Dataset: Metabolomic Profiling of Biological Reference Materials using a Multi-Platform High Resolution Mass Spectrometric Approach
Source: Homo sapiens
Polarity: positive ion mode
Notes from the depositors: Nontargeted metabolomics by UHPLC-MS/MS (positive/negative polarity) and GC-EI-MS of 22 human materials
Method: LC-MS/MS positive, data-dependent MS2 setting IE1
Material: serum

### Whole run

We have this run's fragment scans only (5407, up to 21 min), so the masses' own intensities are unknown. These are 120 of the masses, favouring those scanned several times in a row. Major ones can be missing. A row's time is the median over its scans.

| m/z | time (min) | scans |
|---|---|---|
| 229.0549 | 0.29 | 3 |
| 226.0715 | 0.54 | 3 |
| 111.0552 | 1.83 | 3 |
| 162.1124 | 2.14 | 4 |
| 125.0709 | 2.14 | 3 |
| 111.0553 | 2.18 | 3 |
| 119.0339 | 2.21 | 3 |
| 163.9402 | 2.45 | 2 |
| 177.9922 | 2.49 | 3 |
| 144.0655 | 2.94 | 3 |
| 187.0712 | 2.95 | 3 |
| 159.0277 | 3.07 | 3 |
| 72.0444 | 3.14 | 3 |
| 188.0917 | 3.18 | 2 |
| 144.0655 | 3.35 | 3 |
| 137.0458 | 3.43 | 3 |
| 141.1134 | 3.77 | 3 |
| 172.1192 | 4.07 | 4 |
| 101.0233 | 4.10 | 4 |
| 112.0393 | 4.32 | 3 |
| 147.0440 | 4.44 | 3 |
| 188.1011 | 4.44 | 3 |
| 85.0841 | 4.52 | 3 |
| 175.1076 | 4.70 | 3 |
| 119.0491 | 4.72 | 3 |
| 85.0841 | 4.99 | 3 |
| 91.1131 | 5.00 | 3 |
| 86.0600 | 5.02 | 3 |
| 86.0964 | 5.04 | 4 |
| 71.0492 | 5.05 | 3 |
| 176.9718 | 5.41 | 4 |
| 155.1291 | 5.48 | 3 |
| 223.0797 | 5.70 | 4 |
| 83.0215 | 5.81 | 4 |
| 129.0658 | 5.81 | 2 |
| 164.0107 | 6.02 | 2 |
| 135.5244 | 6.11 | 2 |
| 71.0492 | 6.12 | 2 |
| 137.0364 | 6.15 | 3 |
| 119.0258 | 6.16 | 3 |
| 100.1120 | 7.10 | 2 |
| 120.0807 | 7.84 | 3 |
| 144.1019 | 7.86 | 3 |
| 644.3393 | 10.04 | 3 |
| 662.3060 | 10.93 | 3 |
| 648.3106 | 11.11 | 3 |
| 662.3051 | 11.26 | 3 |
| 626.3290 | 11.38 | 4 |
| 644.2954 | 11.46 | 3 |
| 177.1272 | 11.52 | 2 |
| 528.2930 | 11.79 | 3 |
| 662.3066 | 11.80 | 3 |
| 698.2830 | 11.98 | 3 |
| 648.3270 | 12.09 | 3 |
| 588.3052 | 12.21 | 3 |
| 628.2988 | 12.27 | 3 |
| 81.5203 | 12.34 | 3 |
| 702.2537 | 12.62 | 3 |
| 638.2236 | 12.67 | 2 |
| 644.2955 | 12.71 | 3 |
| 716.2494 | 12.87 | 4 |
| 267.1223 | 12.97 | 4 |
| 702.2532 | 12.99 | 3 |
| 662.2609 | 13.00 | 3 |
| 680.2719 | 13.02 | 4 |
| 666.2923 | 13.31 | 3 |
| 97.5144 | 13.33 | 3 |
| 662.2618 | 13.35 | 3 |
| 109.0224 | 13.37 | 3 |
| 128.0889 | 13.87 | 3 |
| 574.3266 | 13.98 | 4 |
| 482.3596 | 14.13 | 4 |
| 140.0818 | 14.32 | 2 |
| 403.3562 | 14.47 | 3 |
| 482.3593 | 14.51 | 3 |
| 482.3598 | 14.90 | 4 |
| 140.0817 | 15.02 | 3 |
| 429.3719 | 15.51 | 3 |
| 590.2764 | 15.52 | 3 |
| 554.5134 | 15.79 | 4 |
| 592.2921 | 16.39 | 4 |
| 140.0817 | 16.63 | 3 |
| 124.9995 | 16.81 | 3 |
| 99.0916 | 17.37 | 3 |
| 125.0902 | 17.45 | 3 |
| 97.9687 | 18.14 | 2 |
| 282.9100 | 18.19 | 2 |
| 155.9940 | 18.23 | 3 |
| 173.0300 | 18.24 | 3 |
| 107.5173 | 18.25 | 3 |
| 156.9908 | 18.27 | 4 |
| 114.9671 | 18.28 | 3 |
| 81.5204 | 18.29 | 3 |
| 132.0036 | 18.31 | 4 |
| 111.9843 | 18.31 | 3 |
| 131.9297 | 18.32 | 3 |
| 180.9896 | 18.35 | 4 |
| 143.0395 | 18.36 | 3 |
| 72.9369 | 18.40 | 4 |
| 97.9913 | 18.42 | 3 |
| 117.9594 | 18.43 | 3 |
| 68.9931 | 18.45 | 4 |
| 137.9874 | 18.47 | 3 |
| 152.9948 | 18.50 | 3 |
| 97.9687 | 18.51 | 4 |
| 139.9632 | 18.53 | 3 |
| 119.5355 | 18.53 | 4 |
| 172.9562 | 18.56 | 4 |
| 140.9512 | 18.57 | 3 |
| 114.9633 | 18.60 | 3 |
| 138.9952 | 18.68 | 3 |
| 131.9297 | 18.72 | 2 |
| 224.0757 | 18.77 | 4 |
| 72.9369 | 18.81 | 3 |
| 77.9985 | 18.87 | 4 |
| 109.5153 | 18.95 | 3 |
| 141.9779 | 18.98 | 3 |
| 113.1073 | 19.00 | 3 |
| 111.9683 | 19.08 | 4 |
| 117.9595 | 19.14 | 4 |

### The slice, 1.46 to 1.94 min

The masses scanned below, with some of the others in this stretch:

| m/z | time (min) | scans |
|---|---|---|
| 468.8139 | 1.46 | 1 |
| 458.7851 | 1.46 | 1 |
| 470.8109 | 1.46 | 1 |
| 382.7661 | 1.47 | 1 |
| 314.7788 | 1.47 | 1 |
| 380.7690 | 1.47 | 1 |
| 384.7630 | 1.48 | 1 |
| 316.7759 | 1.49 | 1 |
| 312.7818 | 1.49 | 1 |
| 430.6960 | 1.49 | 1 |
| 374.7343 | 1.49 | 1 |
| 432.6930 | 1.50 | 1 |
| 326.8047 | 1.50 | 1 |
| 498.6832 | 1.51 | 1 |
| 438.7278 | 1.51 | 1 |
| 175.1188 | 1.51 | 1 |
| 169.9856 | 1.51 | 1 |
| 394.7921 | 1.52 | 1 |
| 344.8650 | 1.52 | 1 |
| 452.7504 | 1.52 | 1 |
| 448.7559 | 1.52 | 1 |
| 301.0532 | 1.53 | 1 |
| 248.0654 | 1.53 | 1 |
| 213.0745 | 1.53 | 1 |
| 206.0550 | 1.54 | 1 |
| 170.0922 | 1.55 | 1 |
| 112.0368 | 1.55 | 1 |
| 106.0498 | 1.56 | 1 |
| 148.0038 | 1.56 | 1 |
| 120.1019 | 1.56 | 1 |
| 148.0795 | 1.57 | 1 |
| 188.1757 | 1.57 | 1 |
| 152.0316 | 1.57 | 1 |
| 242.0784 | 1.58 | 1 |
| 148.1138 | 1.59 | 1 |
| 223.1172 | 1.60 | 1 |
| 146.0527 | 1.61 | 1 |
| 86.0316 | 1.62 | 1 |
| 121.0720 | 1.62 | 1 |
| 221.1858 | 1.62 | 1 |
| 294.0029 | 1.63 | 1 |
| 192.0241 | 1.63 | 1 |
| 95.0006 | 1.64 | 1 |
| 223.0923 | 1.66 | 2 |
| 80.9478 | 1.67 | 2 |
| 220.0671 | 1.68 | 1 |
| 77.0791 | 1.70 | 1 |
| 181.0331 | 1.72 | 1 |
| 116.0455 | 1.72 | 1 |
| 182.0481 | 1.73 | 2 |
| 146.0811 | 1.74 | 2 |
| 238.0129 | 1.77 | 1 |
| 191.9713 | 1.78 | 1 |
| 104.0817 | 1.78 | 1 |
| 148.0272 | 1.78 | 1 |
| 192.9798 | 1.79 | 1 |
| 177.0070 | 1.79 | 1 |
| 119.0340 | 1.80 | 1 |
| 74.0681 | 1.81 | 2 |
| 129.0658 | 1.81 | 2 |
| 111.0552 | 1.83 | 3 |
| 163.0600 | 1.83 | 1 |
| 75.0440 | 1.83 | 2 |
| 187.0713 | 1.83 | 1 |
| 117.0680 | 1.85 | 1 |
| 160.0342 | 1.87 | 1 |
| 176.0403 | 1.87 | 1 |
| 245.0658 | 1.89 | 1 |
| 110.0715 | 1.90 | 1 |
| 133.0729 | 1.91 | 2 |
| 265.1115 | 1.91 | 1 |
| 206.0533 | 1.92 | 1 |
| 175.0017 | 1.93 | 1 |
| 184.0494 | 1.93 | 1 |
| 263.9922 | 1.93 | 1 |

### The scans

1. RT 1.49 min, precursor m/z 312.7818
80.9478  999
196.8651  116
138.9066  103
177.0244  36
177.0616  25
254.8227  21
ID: Likely inorganic or metal-containing ion.

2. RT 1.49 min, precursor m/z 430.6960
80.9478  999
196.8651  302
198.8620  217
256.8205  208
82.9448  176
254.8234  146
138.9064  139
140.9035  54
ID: Likely inorganic or metal-containing ion.

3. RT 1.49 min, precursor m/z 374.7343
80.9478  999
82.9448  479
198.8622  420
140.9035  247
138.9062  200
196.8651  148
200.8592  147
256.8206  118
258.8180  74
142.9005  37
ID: Likely inorganic or metal-containing ion.

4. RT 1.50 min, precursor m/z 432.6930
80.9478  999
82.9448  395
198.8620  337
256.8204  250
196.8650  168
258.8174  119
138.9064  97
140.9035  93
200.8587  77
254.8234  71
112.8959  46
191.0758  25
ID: Likely inorganic or metal-containing ion.

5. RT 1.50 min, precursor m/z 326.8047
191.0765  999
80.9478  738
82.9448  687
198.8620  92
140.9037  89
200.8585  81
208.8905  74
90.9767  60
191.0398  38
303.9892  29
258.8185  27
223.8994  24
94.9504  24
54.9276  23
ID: Likely inorganic or metal-containing ion.

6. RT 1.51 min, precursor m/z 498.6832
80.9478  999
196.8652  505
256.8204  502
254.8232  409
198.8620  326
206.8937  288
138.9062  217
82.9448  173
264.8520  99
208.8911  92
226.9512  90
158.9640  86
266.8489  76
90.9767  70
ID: Likely inorganic or metal-containing ion.

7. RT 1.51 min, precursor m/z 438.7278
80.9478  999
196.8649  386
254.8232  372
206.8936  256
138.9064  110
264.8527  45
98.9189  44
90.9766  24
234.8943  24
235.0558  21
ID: Likely inorganic or metal-containing ion.

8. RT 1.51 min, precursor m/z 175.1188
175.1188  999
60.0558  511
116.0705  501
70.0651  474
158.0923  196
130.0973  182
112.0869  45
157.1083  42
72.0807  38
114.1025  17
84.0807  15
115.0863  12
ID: Arginine, C6H14N4O2, [M+H]+, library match (level 2). SMILES N=C(N)NCCCC(N)C(=O)O. Compound class: Organic acids and derivatives > Carboxylic acids and derivatives.
Assigned peaks:
  70.0651 C4H8N+
  72.0807 C4H10N+
  112.0869 C5H10N3+ loss of CH5NO2
  114.1025 C5H12N3+ loss of CH3NO2
  115.0863 C5H11N2O+ loss of CH4N2O
  116.0705 C5H10NO2+ loss of CH5N3
  130.0973 C5H12N3O+ loss of CH3NO
  157.1083 C6H13N4O+ loss of H2O
  158.0923 C6H12N3O2+ loss of NH3
  175.1188 precursor

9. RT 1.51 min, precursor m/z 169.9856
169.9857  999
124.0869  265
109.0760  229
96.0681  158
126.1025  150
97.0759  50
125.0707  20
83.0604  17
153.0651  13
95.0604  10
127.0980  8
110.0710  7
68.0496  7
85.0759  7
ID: Unknown.

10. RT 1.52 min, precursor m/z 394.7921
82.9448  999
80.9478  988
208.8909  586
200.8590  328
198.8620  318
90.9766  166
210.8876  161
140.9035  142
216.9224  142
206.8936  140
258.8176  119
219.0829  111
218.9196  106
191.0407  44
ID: Likely inorganic or metal-containing ion.

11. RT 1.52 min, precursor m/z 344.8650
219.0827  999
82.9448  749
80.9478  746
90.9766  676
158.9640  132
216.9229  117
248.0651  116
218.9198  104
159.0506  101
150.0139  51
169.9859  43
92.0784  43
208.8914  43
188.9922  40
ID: Likely inorganic or metal-containing ion.

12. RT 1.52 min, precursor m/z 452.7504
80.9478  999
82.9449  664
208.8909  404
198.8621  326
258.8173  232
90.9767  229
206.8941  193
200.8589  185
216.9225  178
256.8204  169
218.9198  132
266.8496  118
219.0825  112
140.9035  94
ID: Likely inorganic or metal-containing ion.

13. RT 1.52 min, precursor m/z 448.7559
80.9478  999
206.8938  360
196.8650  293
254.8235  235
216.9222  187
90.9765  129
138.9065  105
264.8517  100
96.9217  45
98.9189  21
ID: Likely inorganic or metal-containing ion.

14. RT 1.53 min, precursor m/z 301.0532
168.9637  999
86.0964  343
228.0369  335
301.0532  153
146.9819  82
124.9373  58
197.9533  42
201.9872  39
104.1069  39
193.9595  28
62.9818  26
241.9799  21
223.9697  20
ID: Likely inorganic or metal-containing ion.

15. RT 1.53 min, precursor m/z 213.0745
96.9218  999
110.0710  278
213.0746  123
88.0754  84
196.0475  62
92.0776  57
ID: Elutes with scan 8, and together they fit one molecule, C6H14N4O2, as [M+H]+ there and [M+K]+ here. So this ion is probably C6H14KN4O2+.

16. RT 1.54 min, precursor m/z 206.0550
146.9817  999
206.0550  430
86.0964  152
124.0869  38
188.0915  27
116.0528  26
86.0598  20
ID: Likely Phosphocholine, C[N+](C)(C)CCOP(=O)([O-])O (C5H14NO4P, [M+Na]+).
Assigned peaks:
  86.0964 C5H12N+
  146.9817 C2H5NaO4P+ loss of C3H9N
  206.0550 precursor
Structure candidates for C5H14NO4P [M+Na]+, most likely first:
  Phosphocholine, C[N+](C)(C)CCOP(=O)([O-])O, p=0.82
  none of these, p=0.18

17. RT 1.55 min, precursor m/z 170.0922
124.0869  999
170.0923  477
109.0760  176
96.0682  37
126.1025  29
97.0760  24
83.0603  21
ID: Likely 1-Methyl-L-histidine, Cn1cnc(CC(N)C(=O)O)c1 (C7H11N3O2, [M+H]+). Class: Carboxylic acids and derivatives.
Assigned peaks:
  109.0760 C6H9N2+ loss of CH3NO2
  124.0869 C6H10N3+ loss of CH2O2
  170.0923 precursor
Structure candidates for C7H11N3O2 [M+H]+, most likely first:
  1-Methyl-L-histidine, Cn1cnc(CC(N)C(=O)O)c1, p=0.79
  3-methylhistidine, Cn1cncc1CC(N)C(=O)O, p=0.04
  none of these, p=0.17

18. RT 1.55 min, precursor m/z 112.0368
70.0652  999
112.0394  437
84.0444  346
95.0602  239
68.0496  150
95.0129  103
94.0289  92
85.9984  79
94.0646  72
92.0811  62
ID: Likely formula C5H5NO2 ([M+H]+, ion C5H6NO2+).

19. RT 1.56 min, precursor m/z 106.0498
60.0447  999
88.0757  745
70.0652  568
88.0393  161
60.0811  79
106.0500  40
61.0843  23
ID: Likely SERINE, NC(CO)C(=O)O (C3H7NO3, [M+H]+).

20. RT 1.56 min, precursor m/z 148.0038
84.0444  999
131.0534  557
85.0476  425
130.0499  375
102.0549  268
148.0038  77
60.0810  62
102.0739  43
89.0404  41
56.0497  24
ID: The ion is C2H7NNaO3S+. Some main peaks are unassigned, so the spectrum may be mixed.

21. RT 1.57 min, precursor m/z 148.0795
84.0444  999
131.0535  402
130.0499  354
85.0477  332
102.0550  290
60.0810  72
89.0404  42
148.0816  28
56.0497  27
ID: Likely Glutamine, NC(=O)CCC(N)C(=O)O (C5H10N2O3, [M+H]+). Class: Carboxylic acids and derivatives. What was isolated is the M+1 isotope of that ion.

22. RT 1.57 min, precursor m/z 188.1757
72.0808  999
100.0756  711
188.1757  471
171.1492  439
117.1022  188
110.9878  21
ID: [M+H]+ of C9H21N3O; probably N8-Acetylspermidine, CC(=O)NCCCCNCCCN or a near isomer. Class: Carboximidic acids and derivatives.
Assigned peaks:
  72.0808 C4H10N+
  100.0756 C5H10NO+ loss of C4H12N2
  117.1022 C5H13N2O+ loss of C4H9N
  171.1492 C9H19N2O+ loss of NH3
  188.1757 precursor

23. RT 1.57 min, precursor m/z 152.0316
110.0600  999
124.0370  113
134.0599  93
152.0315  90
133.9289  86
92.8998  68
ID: Ion formula probably C5H7NNaO3+. This ion alone may not settle the call.

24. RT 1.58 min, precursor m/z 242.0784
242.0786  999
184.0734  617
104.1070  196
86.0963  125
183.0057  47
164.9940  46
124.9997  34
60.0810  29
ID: Ion formula probably C7H17NO6P+.
Assigned peaks:
  60.0810 C3H10N+
  86.0963 C5H12N+
  104.1070 C5H14NO+
  124.9997 C2H6O4P+
  164.9940 C4H6O5P+
  183.0057 C4H8O6P+ loss of C3H9N
  184.0734 C5H15NO4P+ loss of C2H2O2
  242.0786 precursor
Structure candidates for C7H17NO6P [M+H]+, most likely first:
  C[N+](C)(C)CCOP(=O)(O)OCC(=O)O, p=0.38
  none of these, p=0.62

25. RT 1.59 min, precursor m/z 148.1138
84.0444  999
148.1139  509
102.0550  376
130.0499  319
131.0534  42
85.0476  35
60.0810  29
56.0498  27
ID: Not annotated.

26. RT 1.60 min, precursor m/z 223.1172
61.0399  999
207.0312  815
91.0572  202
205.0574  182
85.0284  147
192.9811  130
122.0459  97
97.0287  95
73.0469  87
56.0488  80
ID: Likely siloxane background ion. This scan alone may not settle the call.

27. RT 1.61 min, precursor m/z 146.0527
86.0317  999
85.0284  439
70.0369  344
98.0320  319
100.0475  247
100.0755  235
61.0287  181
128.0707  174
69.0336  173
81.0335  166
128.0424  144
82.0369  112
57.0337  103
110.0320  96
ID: The ion is C6H9O4+. What was isolated is the M+1 isotope of that ion.

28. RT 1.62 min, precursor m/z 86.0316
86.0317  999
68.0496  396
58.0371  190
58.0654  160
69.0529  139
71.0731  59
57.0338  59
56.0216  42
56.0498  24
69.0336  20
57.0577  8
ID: The ion is C4H5O2+. What was isolated is the M+1 isotope of that ion.

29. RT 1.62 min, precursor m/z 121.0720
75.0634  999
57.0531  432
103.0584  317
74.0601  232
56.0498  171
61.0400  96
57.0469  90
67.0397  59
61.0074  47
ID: By mass alone: 74.0601 C3H8NO+, 56.0498 C3H6N+.

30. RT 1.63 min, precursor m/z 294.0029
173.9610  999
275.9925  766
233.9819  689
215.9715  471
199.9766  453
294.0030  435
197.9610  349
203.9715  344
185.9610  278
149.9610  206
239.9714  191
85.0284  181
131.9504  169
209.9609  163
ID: Likely inorganic or metal-containing ion.

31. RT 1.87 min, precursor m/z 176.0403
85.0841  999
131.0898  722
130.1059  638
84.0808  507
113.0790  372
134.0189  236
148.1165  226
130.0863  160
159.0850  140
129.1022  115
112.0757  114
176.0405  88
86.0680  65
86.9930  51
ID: No annotation.

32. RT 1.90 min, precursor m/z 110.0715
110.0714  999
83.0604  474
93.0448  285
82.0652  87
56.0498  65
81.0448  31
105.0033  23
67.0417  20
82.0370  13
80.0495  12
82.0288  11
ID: Likely formula C5H7N3 ([M+H]+, ion C5H8N3+).
Assigned peaks:
  56.0498 C3H6N+ loss of C2H2N2
  81.0448 C4H5N2+ loss of CH3N
  83.0604 C4H7N2+ loss of HCN
  93.0448 C5H5N2+ loss of NH3
  110.0714 precursor
Structure candidates for C5H7N3 [M+H]+, most likely first:
  2-(1H-imidazol-5-yl)ethenamine, NC=Cc1cnc[nH]1, p=0.07
  3,4-diaminopyridine, N=c1cc[nH]cc1N, p=0.04
  none of these, p=0.89

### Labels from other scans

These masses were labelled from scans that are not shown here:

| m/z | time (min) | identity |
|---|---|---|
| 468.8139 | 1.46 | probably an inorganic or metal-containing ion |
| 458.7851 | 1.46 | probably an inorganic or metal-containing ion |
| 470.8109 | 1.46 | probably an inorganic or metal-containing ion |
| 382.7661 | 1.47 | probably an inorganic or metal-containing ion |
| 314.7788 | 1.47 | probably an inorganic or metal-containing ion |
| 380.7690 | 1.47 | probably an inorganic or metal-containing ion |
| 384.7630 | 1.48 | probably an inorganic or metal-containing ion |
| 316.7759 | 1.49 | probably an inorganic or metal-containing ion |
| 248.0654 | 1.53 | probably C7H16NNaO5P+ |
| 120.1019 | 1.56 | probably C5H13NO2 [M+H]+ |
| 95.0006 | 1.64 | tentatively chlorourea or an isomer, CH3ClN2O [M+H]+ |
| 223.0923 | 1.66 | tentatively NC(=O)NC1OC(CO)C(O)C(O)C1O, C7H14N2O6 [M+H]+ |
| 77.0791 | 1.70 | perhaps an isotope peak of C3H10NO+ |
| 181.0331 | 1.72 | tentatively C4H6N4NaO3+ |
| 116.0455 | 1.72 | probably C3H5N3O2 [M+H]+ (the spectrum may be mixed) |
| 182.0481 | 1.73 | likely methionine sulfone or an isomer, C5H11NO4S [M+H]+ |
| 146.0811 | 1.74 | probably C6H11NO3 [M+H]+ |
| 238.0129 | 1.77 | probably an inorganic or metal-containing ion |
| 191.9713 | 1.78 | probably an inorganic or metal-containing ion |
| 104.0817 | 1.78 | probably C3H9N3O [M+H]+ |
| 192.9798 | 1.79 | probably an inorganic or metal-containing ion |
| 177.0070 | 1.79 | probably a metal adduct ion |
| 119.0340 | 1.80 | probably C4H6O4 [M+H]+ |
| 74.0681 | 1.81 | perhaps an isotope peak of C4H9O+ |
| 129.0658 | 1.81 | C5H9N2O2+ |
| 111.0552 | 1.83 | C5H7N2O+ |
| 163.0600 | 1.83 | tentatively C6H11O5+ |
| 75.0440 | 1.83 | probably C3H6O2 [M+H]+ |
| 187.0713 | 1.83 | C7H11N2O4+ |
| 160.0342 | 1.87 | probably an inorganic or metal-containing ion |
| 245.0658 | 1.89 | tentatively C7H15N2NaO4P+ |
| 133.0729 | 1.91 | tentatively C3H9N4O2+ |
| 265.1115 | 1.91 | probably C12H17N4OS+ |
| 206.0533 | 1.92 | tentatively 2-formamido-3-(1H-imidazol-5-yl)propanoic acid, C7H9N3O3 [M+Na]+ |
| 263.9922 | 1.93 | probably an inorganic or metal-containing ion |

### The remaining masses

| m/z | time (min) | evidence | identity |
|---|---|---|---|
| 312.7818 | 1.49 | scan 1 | probably an inorganic or metal-containing ion |
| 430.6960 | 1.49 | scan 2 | probably an inorganic or metal-containing ion |
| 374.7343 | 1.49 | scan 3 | probably an inorganic or metal-containing ion |
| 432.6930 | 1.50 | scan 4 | probably an inorganic or metal-containing ion |
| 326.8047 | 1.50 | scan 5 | probably an inorganic or metal-containing ion |
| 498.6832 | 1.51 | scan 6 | probably an inorganic or metal-containing ion |
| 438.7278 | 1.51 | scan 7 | probably an inorganic or metal-containing ion |
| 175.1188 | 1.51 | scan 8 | putatively Arginine, C6H14N4O2 [M+H]+ |
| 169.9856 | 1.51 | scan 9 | unknown |
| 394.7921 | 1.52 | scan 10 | probably an inorganic or metal-containing ion |
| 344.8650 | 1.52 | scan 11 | probably an inorganic or metal-containing ion |
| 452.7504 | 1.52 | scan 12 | probably an inorganic or metal-containing ion |
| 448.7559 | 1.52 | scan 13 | probably an inorganic or metal-containing ion |
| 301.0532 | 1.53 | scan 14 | probably an inorganic or metal-containing ion |
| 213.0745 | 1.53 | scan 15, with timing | probably [M+K]+ of the molecule that gives 175.1188 (putatively Arginine) |
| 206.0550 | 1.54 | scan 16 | likely Phosphocholine, C5H14NO4P [M+Na]+ |
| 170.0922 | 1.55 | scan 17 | likely 1-Methyl-L-histidine, C7H11N3O2 [M+H]+ |
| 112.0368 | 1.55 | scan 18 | probably C5H5NO2 [M+H]+ |
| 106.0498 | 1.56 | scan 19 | likely SERINE, C3H7NO3 [M+H]+ |
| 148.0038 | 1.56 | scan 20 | probably C2H7NNaO3S+ (the spectrum may be mixed) |
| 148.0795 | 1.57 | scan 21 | perhaps an isotope peak of C5H11N2O3+ |
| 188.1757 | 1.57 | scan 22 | likely N8-Acetylspermidine or an isomer, C9H21N3O [M+H]+ |
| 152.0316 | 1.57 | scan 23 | tentatively C5H7NNaO3+ |
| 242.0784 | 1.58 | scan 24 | tentatively C7H17NO6P+ |
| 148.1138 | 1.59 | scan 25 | unknown |
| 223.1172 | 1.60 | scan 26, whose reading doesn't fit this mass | unknown |
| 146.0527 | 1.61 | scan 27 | perhaps an isotope peak of C6H9O4+ |
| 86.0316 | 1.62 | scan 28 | perhaps an isotope peak of C4H5O2+ |
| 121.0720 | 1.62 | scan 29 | unknown |
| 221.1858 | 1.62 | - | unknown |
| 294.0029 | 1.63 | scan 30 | probably an inorganic or metal-containing ion |
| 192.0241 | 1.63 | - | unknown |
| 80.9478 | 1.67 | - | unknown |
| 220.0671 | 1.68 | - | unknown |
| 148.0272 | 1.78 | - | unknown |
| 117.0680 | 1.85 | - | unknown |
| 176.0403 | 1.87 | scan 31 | unknown |
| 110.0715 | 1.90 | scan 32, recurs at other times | probably C5H7N3 [M+H]+ (perhaps background, or a peak's tail) |
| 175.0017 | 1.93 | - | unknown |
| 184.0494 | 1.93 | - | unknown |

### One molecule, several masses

- At 1.51 min, 2 masses probably come from one molecule, putatively Arginine (C6H14N4O2): 175.1188 [M+H]+ and 213.0745 [M+K]+.